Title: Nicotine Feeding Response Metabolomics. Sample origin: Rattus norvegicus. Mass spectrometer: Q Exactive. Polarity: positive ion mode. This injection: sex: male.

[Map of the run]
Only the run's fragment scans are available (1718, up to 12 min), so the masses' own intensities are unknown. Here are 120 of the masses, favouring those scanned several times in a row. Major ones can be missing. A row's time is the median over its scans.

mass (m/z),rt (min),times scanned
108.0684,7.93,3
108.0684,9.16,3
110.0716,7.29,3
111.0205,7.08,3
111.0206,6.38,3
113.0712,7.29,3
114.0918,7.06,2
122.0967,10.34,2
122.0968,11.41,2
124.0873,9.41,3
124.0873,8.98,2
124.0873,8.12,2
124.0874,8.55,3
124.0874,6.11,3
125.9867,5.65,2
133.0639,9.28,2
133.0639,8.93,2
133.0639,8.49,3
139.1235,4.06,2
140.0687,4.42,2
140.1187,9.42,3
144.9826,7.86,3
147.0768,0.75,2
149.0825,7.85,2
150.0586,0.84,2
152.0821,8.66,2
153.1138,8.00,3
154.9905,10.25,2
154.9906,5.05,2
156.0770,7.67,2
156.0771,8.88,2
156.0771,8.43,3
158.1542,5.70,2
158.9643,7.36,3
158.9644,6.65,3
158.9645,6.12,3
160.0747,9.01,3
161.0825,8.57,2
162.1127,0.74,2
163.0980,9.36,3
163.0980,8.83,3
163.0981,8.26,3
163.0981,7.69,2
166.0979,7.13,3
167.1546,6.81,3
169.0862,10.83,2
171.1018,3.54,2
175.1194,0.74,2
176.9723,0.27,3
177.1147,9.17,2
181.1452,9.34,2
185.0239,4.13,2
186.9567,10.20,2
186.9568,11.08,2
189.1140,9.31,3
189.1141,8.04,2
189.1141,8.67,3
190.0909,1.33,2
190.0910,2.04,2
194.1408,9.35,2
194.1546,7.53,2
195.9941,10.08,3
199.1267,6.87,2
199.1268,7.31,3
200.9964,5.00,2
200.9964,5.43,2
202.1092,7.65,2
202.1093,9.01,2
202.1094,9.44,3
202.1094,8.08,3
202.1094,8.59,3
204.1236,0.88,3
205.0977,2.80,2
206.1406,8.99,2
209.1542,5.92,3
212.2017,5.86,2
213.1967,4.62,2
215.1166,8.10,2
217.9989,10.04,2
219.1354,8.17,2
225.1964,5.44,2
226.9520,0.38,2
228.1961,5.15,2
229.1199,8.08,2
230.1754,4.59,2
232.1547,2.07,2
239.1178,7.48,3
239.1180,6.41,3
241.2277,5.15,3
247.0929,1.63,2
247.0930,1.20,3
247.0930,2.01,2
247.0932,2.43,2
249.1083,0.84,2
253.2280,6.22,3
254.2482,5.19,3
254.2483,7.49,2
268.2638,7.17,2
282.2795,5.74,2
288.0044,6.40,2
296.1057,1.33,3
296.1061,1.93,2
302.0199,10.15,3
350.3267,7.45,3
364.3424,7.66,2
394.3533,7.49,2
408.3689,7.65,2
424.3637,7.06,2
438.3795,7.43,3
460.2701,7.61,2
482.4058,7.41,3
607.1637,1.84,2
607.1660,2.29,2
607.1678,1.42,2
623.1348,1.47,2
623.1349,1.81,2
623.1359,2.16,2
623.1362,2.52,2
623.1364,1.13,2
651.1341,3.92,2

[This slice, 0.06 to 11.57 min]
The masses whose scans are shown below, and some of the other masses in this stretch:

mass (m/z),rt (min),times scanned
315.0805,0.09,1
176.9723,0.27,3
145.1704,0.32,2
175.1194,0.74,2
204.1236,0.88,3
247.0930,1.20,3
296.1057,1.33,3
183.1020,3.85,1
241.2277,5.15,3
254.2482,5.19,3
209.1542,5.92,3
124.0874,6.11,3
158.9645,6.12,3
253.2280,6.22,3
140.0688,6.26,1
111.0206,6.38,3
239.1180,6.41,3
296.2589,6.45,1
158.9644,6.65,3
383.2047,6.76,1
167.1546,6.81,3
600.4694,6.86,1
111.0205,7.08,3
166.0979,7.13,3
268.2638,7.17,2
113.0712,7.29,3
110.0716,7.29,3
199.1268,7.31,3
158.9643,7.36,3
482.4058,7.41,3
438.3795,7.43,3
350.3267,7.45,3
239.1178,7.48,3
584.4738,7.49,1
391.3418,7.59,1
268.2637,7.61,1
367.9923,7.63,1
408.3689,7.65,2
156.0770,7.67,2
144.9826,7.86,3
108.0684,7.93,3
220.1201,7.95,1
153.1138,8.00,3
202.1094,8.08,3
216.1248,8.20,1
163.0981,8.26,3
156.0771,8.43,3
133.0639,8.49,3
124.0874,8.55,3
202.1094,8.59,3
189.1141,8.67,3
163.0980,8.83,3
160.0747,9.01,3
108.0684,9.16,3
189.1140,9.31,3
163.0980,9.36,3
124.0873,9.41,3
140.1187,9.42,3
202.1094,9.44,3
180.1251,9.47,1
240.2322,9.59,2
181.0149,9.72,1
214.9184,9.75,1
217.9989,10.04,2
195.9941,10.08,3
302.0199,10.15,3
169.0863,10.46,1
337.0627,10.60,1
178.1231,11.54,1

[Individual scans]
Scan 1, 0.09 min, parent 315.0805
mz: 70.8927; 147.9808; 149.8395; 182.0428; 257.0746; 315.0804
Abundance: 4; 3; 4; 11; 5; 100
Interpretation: C10H16N2O8, seen as [M+Na]+; assigned to EDTA, O=C(O)CN(CCN(CC(=O)O)CC(=O)O)CC(=O)O. Likely class: Carboxylic acids and derivatives.
Structure candidates for C10H16N2O8 [M+Na]+, most likely first: 0.96 EDTA, O=C(O)CN(CCN(CC(=O)O)CC(=O)O)CC(=O)O; 0.04 other
Assigned peaks: 182.0428 C6H9NNaO4+; 257.0746 C8H14N2NaO6+ (C2H2O2 lost); 315.0804 C10H16N2NaO8+ precursor

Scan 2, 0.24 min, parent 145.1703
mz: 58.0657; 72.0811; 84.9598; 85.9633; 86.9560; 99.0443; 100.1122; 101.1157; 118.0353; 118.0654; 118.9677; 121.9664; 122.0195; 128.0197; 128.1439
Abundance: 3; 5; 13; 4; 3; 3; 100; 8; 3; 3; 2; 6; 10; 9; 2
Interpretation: C8H21N2+; most likely C8H20N2 as [M+H]+. No structure assigned. Likely class: Organonitrogen compounds.
Assigned peaks: 72.0811 C4H10N+ (C4H11N lost); 100.1122 C6H14N+ (C2H7N lost)

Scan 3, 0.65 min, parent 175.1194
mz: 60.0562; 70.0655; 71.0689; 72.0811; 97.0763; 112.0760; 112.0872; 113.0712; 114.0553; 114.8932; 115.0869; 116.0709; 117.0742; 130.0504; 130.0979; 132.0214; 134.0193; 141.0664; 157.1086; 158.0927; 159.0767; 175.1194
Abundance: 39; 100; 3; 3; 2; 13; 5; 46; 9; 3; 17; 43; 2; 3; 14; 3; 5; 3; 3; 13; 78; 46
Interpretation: C6H14N4O2, seen as [M+H]+; assigned to Arginine, NC(N)=NCCCC(N)C(=O)O. Likely class: Carboxylic acids and derivatives.
Structure candidates for C6H14N4O2 [M+H]+, most likely first: 0.93 Arginine, NC(N)=NCCCC(N)C(=O)O; 0.07 other
Assigned peaks: 70.0655 C4H8N+; 112.0872 C5H10N3+ (CH5NO2 lost); 113.0712 C5H9N2O+ (CH6N2O lost); 114.0553 C5H8NO2+ (CH7N3 lost); 115.0869 C5H11N2O+ (CH4N2O lost); 116.0709 C5H10NO2+ (piece *CCCC(N)C(=O)O); 130.0979 C5H12N3O+ (CH3NO lost); 158.0927 C6H12N3O2+ (NH3 lost); 175.1194 C6H15N4O2+ precursor

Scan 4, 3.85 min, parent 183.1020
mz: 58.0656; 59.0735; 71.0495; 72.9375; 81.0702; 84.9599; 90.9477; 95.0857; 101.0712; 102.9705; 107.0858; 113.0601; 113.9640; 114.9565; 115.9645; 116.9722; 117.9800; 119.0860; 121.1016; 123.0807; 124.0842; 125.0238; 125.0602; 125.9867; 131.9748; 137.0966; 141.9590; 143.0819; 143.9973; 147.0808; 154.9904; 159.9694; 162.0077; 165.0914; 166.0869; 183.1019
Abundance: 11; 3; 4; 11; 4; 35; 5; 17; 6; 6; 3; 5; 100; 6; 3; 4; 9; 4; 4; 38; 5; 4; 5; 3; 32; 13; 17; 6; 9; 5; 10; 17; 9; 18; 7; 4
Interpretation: The ion is C10H15O3+. A better scan would help confirm this. Some main peaks are unassigned, so the spectrum may be mixed.

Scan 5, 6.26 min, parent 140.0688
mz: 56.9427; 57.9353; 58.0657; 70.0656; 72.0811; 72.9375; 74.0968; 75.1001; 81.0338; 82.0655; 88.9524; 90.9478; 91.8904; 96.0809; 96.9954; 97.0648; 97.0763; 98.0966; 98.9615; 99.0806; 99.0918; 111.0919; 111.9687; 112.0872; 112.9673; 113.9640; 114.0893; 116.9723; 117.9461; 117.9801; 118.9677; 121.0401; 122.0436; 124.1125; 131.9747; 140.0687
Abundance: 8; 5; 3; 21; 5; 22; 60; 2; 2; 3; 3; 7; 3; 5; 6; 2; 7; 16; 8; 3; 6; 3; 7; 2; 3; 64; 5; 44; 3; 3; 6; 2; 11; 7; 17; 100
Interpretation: Small ions: 96.0809 C6H10N+, 72.0811 C4H10N+, 70.0656 C4H8N+.

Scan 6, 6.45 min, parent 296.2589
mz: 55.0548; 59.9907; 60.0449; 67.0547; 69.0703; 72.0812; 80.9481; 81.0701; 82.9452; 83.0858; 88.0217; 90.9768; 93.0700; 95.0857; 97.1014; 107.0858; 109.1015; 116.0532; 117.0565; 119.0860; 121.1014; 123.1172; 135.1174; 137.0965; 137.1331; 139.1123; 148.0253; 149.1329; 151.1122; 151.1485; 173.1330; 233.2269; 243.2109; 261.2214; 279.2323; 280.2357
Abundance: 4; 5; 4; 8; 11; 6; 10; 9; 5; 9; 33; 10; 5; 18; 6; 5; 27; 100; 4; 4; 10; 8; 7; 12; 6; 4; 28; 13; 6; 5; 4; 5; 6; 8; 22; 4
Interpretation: Ion formula probably C18H34NO2+. Some main peaks are unassigned, so the spectrum may be mixed.

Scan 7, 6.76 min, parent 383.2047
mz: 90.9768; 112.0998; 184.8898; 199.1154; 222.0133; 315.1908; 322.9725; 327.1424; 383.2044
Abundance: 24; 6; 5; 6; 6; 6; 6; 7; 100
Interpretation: Ion formula probably C18H32NaO7+.

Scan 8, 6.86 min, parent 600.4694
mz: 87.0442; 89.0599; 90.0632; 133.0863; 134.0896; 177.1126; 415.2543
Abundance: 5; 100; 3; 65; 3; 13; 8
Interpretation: Likely Polidocanol, CCCCCCCCCCCCOCCOCCOCCOCCOCCOCCOCCOCCOCCO or a close isomer (C30H62O10, [M+NH4]+). Likely class: Organooxygen compounds.
Assigned peaks: 87.0442 C4H7O2+; 89.0599 C4H9O2+; 133.0863 C6H13O3+; 177.1126 C8H17O4+; 415.2543 C18H39O10+

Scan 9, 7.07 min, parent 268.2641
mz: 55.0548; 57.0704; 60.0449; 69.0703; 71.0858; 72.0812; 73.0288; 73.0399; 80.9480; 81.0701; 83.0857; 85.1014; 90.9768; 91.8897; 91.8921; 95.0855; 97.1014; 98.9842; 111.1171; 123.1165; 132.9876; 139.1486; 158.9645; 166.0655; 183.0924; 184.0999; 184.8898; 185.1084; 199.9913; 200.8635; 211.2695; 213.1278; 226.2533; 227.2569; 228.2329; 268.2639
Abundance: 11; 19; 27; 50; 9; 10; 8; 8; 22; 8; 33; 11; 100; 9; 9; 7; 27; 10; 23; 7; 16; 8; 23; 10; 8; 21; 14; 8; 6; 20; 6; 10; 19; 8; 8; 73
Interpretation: Ion formula probably C17H34NO+.

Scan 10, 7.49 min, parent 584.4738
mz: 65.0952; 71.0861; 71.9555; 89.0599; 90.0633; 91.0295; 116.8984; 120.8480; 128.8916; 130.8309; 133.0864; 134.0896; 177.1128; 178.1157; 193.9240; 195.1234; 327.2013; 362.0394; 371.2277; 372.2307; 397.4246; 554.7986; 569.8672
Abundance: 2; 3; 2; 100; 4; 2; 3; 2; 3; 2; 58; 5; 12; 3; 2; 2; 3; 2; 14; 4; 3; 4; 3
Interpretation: [M+NH4]+ of C30H62O9; a weak lead is CCCCCCCCCCCCCCOCCOCCOCCOCCOCCOCCOCCOCCO or something close to it. Likely class: Organooxygen compounds.
Assigned peaks: 89.0599 C4H9O2+; 133.0864 C6H13O3+; 177.1128 C8H17O4+; 371.2277 C16H35O9+

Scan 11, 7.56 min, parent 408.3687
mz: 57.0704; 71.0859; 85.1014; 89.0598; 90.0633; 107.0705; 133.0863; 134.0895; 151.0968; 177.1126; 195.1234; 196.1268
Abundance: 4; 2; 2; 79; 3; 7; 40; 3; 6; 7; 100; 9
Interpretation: [M+NH4]+ of C22H46O5; a weak lead is 2-[2-[2-(2-tetradecoxyethoxy)ethoxy]ethoxy]ethanol, CCCCCCCCCCCCCCOCCOCCOCCOCCO or something close to it. Likely class: Organooxygen compounds.
Assigned peaks: 107.0705 C4H11O3+; 151.0968 C6H15O4+; 195.1234 C8H19O5+

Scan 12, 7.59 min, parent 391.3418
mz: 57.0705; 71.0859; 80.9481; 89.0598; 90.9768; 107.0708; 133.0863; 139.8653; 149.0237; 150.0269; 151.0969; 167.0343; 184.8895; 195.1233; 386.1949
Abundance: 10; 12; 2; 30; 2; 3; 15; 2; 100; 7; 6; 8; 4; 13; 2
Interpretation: Elutes with scan 11, and together they fit one molecule, C22H46O5, as [M+NH4]+ there and [M+H]+ here. So this ion is probably C22H47O5+.

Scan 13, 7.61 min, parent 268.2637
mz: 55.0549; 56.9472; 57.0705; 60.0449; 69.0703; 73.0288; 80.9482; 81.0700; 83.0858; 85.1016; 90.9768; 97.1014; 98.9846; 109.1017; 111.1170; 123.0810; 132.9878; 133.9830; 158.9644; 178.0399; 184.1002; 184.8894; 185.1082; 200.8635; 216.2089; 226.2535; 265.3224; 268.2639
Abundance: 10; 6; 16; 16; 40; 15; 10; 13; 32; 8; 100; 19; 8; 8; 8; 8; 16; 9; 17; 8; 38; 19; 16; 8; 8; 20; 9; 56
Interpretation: Ion formula probably C17H34NO+. Some main peaks are unassigned, so the spectrum may be mixed.

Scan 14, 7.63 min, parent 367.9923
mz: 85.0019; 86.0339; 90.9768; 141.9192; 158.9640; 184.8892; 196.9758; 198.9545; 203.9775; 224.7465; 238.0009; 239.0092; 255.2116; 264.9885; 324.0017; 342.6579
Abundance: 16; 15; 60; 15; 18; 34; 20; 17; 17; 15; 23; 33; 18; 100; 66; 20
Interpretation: Likely inorganic or metal-containing ion.

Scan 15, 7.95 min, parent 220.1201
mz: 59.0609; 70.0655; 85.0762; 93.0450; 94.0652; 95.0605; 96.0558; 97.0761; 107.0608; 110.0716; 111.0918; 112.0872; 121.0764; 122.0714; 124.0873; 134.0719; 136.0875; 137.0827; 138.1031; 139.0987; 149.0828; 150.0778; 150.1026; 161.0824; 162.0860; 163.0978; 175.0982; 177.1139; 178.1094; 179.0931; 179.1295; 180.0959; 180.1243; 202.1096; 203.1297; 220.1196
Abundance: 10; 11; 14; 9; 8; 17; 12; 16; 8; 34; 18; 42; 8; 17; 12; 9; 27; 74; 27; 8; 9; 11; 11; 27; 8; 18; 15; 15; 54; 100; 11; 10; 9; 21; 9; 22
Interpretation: Ion formula probably C10H14N5O+.
Assigned peaks: 59.0609 C2H7N2+; 70.0655 C4H8N+; 85.0762 C4H9N2+; 93.0450 C5H5N2+; 94.0652 C6H8N+; 95.0605 C5H7N2+; 96.0558 C4H6N3+; 97.0761 C5H9N2+; 107.0608 C6H7N2+; 110.0716 C5H8N3+; 111.0918 C6H11N2+; 112.0872 C5H10N3+; 121.0764 C7H9N2+ (C3H5N3O lost); 122.0714 C6H8N3+ (C4H6N2O lost); 124.0873 C6H10N3+ (C4H4N2O lost); 134.0719 C7H8N3+ (C3H6N2O lost); 136.0875 C7H10N3+ (C3H4N2O lost); 137.0827 C6H9N4+ (C4H5NO lost); 138.1031 C7H12N3+ (C3H2N2O lost); 139.0987 C6H11N4+ (C4H3NO lost); 149.0828 C7H9N4+ (C3H5NO lost); 150.0778 C6H8N5+ (C4H6O lost); 150.1026 C8H12N3+ (C2H2N2O lost); 161.0824 C8H9N4+ (C2H5NO lost); 163.0978 C8H11N4+ (C2H3NO lost); 175.0982 C9H11N4+ (CH3NO lost); 178.1094 C8H12N5+ (C2H2O lost); 179.0931 C8H11N4O+ (C2H3N lost); 202.1096 C10H12N5+ (H2O lost); 220.1196 C10H14N5O+ precursor

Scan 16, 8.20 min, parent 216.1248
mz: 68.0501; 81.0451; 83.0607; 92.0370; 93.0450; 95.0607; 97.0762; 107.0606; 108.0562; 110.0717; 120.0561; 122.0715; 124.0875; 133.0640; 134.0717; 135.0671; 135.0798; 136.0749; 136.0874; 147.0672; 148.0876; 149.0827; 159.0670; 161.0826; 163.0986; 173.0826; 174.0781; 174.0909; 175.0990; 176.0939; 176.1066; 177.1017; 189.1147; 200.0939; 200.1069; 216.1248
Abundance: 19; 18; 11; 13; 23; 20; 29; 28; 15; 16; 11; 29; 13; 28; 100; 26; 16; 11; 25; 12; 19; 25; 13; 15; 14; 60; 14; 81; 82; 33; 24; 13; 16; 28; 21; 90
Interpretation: Ion formula probably C11H14N5+. The call may need more than this one scan.
Assigned peaks: 68.0501 C4H6N+; 81.0451 C4H5N2+; 83.0607 C4H7N2+; 92.0370 C5H4N2+•; 93.0450 C5H5N2+; 95.0607 C5H7N2+; 97.0762 C5H9N2+; 107.0606 C6H7N2+; 108.0562 C5H6N3+; 110.0717 C5H8N3+; 120.0561 C6H6N3+ (C5H8N2 lost); 122.0715 C6H8N3+ (C5H6N2 lost); 124.0875 C6H10N3+ (C5H4N2 lost); 133.0640 C7H7N3+•; 134.0717 C7H8N3+ (C4H6N2 lost); 135.0671 C6H7N4+ (C5H7N lost); 135.0798 C7H9N3+•; 136.0749 C6H8N4+•; 136.0874 C7H10N3+ (C4H4N2 lost); 147.0672 C7H7N4+ (C4H7N lost); 148.0876 C8H10N3+ (C3H4N2 lost); 149.0827 C7H9N4+ (C4H5N lost); 159.0670 C8H7N4+ (C3H7N lost); 161.0826 C8H9N4+ (C3H5N lost); 163.0986 C8H11N4+ (C3H3N lost); 173.0826 C9H9N4+ (C2H5N lost); 174.0781 C8H8N5+ (C3H6 lost); 174.0909 C9H10N4+•; 175.0990 C9H11N4+ (C2H3N lost); 176.0939 C8H10N5+ (C3H4 lost); 176.1066 C9H12N4+•; 189.1147 C10H13N4+ (HCN lost); 200.0939 C10H10N5+ (CH4 lost); 200.1069 C11H12N4+•; 216.1248 C11H14N5+ precursor

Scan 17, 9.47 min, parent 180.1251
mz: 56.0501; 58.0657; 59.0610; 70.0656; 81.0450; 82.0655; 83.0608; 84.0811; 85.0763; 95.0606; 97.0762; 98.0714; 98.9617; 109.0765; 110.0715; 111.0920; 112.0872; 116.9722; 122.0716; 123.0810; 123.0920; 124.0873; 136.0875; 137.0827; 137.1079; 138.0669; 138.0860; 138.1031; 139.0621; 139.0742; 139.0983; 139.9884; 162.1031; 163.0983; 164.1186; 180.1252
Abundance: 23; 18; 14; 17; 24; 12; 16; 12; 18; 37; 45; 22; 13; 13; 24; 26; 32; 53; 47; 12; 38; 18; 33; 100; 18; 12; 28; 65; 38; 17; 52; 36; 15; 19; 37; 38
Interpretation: Ion formula probably C8H14N5+.
Assigned peaks: 56.0501 C3H6N+; 58.0657 C3H8N+; 59.0610 C2H7N2+; 70.0656 C4H8N+; 81.0450 C4H5N2+ (C4H9N3 lost); 82.0655 C5H8N+ (C3H6N4 lost); 83.0608 C4H7N2+ (C4H7N3 lost); 84.0811 C5H10N+ (C3H4N4 lost); 85.0763 C4H9N2+ (C4H5N3 lost); 95.0606 C5H7N2+ (C3H7N3 lost); 97.0762 C5H9N2+ (C3H5N3 lost); 98.0714 C4H8N3+ (C4H6N2 lost); 109.0765 C6H9N2+ (C2H5N3 lost); 110.0715 C5H8N3+ (C3H6N2 lost); 111.0920 C6H11N2+ (C2H3N3 lost); 112.0872 C5H10N3+ (C3H4N2 lost); 122.0716 C6H8N3+ (C2H6N2 lost); 123.0920 C7H11N2+ (CH3N3 lost); 124.0873 C6H10N3+ (C2H4N2 lost); 136.0875 C7H10N3+ (CH4N2 lost); 137.0827 C6H9N4+ (C2H5N lost); 138.1031 C7H12N3+ (CH2N2 lost); 139.0983 C6H11N4+ (C2H3N lost); 163.0983 C8H11N4+ (NH3 lost); 180.1252 C8H14N5+ precursor

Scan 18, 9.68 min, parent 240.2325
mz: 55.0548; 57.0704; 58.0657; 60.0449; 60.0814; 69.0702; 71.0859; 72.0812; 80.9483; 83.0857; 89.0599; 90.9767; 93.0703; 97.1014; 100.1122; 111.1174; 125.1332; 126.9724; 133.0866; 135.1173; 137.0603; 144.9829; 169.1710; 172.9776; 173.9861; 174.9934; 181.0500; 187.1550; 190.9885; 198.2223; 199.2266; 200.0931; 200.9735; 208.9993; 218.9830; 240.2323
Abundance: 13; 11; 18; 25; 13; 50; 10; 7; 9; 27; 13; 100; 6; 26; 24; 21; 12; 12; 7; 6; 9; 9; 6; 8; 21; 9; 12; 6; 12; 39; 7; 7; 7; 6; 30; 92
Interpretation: The ion is C15H30NO+.
Assigned peaks: 55.0548 C4H7+; 57.0704 C4H9+; 58.0657 C3H8N+; 60.0449 C2H6NO+; 60.0814 C3H10N+; 69.0702 C5H9+; 71.0859 C5H11+; 72.0812 C4H10N+; 83.0857 C6H11+; 93.0703 C7H9+; 97.1014 C7H13+; 100.1122 C6H14N+; 111.1174 C8H15+; 125.1332 C9H17+; 198.2223 C13H28N+ (C2H2O lost); 240.2323 C15H30NO+ precursor

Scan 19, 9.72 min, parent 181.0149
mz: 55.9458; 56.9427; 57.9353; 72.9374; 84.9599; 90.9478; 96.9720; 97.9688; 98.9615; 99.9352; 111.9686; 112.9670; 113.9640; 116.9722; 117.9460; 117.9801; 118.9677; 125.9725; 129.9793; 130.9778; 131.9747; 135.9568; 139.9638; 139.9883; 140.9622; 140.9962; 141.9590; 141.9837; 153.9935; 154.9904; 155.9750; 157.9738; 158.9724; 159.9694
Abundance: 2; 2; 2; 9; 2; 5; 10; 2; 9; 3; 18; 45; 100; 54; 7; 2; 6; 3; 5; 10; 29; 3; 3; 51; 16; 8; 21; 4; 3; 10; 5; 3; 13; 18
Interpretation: Likely inorganic or metal-containing ion.

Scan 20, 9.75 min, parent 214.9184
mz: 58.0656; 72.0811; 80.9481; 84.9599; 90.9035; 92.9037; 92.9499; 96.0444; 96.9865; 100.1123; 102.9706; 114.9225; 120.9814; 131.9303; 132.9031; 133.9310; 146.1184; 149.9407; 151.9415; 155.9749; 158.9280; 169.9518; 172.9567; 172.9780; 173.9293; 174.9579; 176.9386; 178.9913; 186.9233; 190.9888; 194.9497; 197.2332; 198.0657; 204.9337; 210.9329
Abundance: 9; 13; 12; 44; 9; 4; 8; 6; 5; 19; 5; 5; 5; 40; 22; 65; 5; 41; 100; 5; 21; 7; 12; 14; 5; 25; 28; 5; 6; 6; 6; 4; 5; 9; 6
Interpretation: Likely inorganic or metal-containing ion.

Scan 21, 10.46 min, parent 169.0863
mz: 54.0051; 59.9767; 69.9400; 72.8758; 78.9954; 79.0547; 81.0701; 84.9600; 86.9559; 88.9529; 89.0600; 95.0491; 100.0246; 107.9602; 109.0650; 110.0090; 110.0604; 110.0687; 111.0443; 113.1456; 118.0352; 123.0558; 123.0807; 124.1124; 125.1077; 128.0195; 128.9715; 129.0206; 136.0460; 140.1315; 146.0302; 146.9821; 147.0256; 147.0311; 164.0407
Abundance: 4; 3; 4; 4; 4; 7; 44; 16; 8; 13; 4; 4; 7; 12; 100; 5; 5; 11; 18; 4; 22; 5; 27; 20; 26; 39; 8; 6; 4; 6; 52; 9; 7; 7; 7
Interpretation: C9H13O3+; most likely C9H12O3 as [M+H]+. No structure assigned. Some main peaks are unassigned, so the spectrum may be mixed.

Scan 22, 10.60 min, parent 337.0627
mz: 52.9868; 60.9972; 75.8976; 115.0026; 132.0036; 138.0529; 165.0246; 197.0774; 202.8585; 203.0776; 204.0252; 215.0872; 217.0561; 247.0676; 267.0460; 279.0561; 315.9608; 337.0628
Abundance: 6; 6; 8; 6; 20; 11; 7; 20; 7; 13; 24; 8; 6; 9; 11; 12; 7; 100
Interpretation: Formula candidates: C9H13N4O10+ 0.15. Small ions: 115.0026 C4H3O4+.

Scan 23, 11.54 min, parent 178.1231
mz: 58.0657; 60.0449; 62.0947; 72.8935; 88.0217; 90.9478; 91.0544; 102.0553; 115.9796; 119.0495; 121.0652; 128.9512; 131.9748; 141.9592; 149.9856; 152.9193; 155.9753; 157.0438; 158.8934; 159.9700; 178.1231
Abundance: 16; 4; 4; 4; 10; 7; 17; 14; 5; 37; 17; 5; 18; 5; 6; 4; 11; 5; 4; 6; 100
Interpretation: The ion is C11H16NO+.

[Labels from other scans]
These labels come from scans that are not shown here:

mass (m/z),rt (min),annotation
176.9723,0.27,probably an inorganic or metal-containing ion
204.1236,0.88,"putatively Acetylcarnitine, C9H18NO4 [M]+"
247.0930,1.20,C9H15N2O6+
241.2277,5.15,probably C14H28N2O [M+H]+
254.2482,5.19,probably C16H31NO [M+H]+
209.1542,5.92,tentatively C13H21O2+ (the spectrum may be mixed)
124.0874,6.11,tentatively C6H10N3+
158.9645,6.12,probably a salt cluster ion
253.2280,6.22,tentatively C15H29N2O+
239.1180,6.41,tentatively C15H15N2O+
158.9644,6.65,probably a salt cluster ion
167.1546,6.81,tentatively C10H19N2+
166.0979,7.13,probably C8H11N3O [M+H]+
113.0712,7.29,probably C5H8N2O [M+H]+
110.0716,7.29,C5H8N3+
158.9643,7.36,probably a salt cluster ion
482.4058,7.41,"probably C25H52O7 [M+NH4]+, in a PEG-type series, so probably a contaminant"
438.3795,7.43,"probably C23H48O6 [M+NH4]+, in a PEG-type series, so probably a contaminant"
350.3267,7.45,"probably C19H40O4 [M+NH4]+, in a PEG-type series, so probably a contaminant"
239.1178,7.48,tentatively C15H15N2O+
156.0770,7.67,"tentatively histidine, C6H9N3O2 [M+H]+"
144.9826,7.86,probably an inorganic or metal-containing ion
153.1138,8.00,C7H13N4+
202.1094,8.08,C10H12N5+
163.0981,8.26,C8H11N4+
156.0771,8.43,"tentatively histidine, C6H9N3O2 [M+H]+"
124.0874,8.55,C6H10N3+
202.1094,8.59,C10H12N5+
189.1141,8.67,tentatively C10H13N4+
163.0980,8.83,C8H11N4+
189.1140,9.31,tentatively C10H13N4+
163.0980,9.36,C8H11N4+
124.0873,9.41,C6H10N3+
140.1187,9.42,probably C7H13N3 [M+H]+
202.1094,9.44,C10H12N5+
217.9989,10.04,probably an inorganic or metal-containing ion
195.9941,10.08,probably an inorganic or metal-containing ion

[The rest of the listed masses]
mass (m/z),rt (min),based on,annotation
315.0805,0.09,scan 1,"EDTA, C10H16N2O8 [M+Na]+, usually a lab contaminant"
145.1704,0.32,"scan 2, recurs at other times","probably C8H20N2 [M+H]+ (perhaps background, or a peak's tail)"
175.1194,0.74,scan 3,"Arginine, C6H14N4O2 [M+H]+"
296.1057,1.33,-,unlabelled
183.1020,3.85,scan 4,probably C10H15O3+ (the spectrum may be mixed)
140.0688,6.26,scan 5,unlabelled
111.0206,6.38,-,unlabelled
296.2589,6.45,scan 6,tentatively C18H34NO2+ (the spectrum may be mixed)
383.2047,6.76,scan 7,tentatively C18H32NaO7+
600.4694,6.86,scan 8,"likely Polidocanol or an isomer, C30H62O10 [M+NH4]+, usually a lab contaminant"
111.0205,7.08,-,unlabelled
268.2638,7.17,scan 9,tentatively C17H34NO+
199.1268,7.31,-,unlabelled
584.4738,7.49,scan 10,"tentatively CCCCCCCCCCCCCCOCCOCCOCCOCCOCCOCCOCCOCCO or an isomer, C30H62O9 [M+NH4]+, usually a lab contaminant"
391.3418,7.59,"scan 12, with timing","probably [M+H]+ of the molecule that gives 408.3689 (C22H46O5), usually a lab contaminant"
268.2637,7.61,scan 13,tentatively C17H34NO+ (the spectrum may be mixed)
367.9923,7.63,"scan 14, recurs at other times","probably an inorganic or metal-containing ion (perhaps background, or a peak's tail)"
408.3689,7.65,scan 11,"tentatively 2-[2-[2-(2-tetradecoxyethoxy)ethoxy]ethoxy]ethanol or an isomer, C22H46O5 [M+NH4]+, usually a lab contaminant"
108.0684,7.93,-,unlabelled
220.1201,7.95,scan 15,tentatively C10H14N5O+
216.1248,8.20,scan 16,tentatively C11H14N5+
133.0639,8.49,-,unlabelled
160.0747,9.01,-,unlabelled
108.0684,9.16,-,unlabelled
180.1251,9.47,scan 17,tentatively C8H14N5+
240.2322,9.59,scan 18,C15H30NO+
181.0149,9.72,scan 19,probably an inorganic or metal-containing ion
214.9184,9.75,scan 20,probably an inorganic or metal-containing ion
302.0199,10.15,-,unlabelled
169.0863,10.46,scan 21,probably C9H12O3 [M+H]+ (the spectrum may be mixed)
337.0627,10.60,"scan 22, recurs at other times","unlabelled (perhaps background, or a peak's tail)"
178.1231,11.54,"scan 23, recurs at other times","probably C11H16NO+ (perhaps background, or a peak's tail)"

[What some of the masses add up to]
- At 7.65 min, 2 masses probably come from one molecule, tentatively 2-[2-[2-(2-tetradecoxyethoxy)ethoxy]ethoxy]ethanol or an isomer (C22H46O5), usually a lab contaminant: 408.3689 [M+NH4]+ and 391.3418 [M+H]+.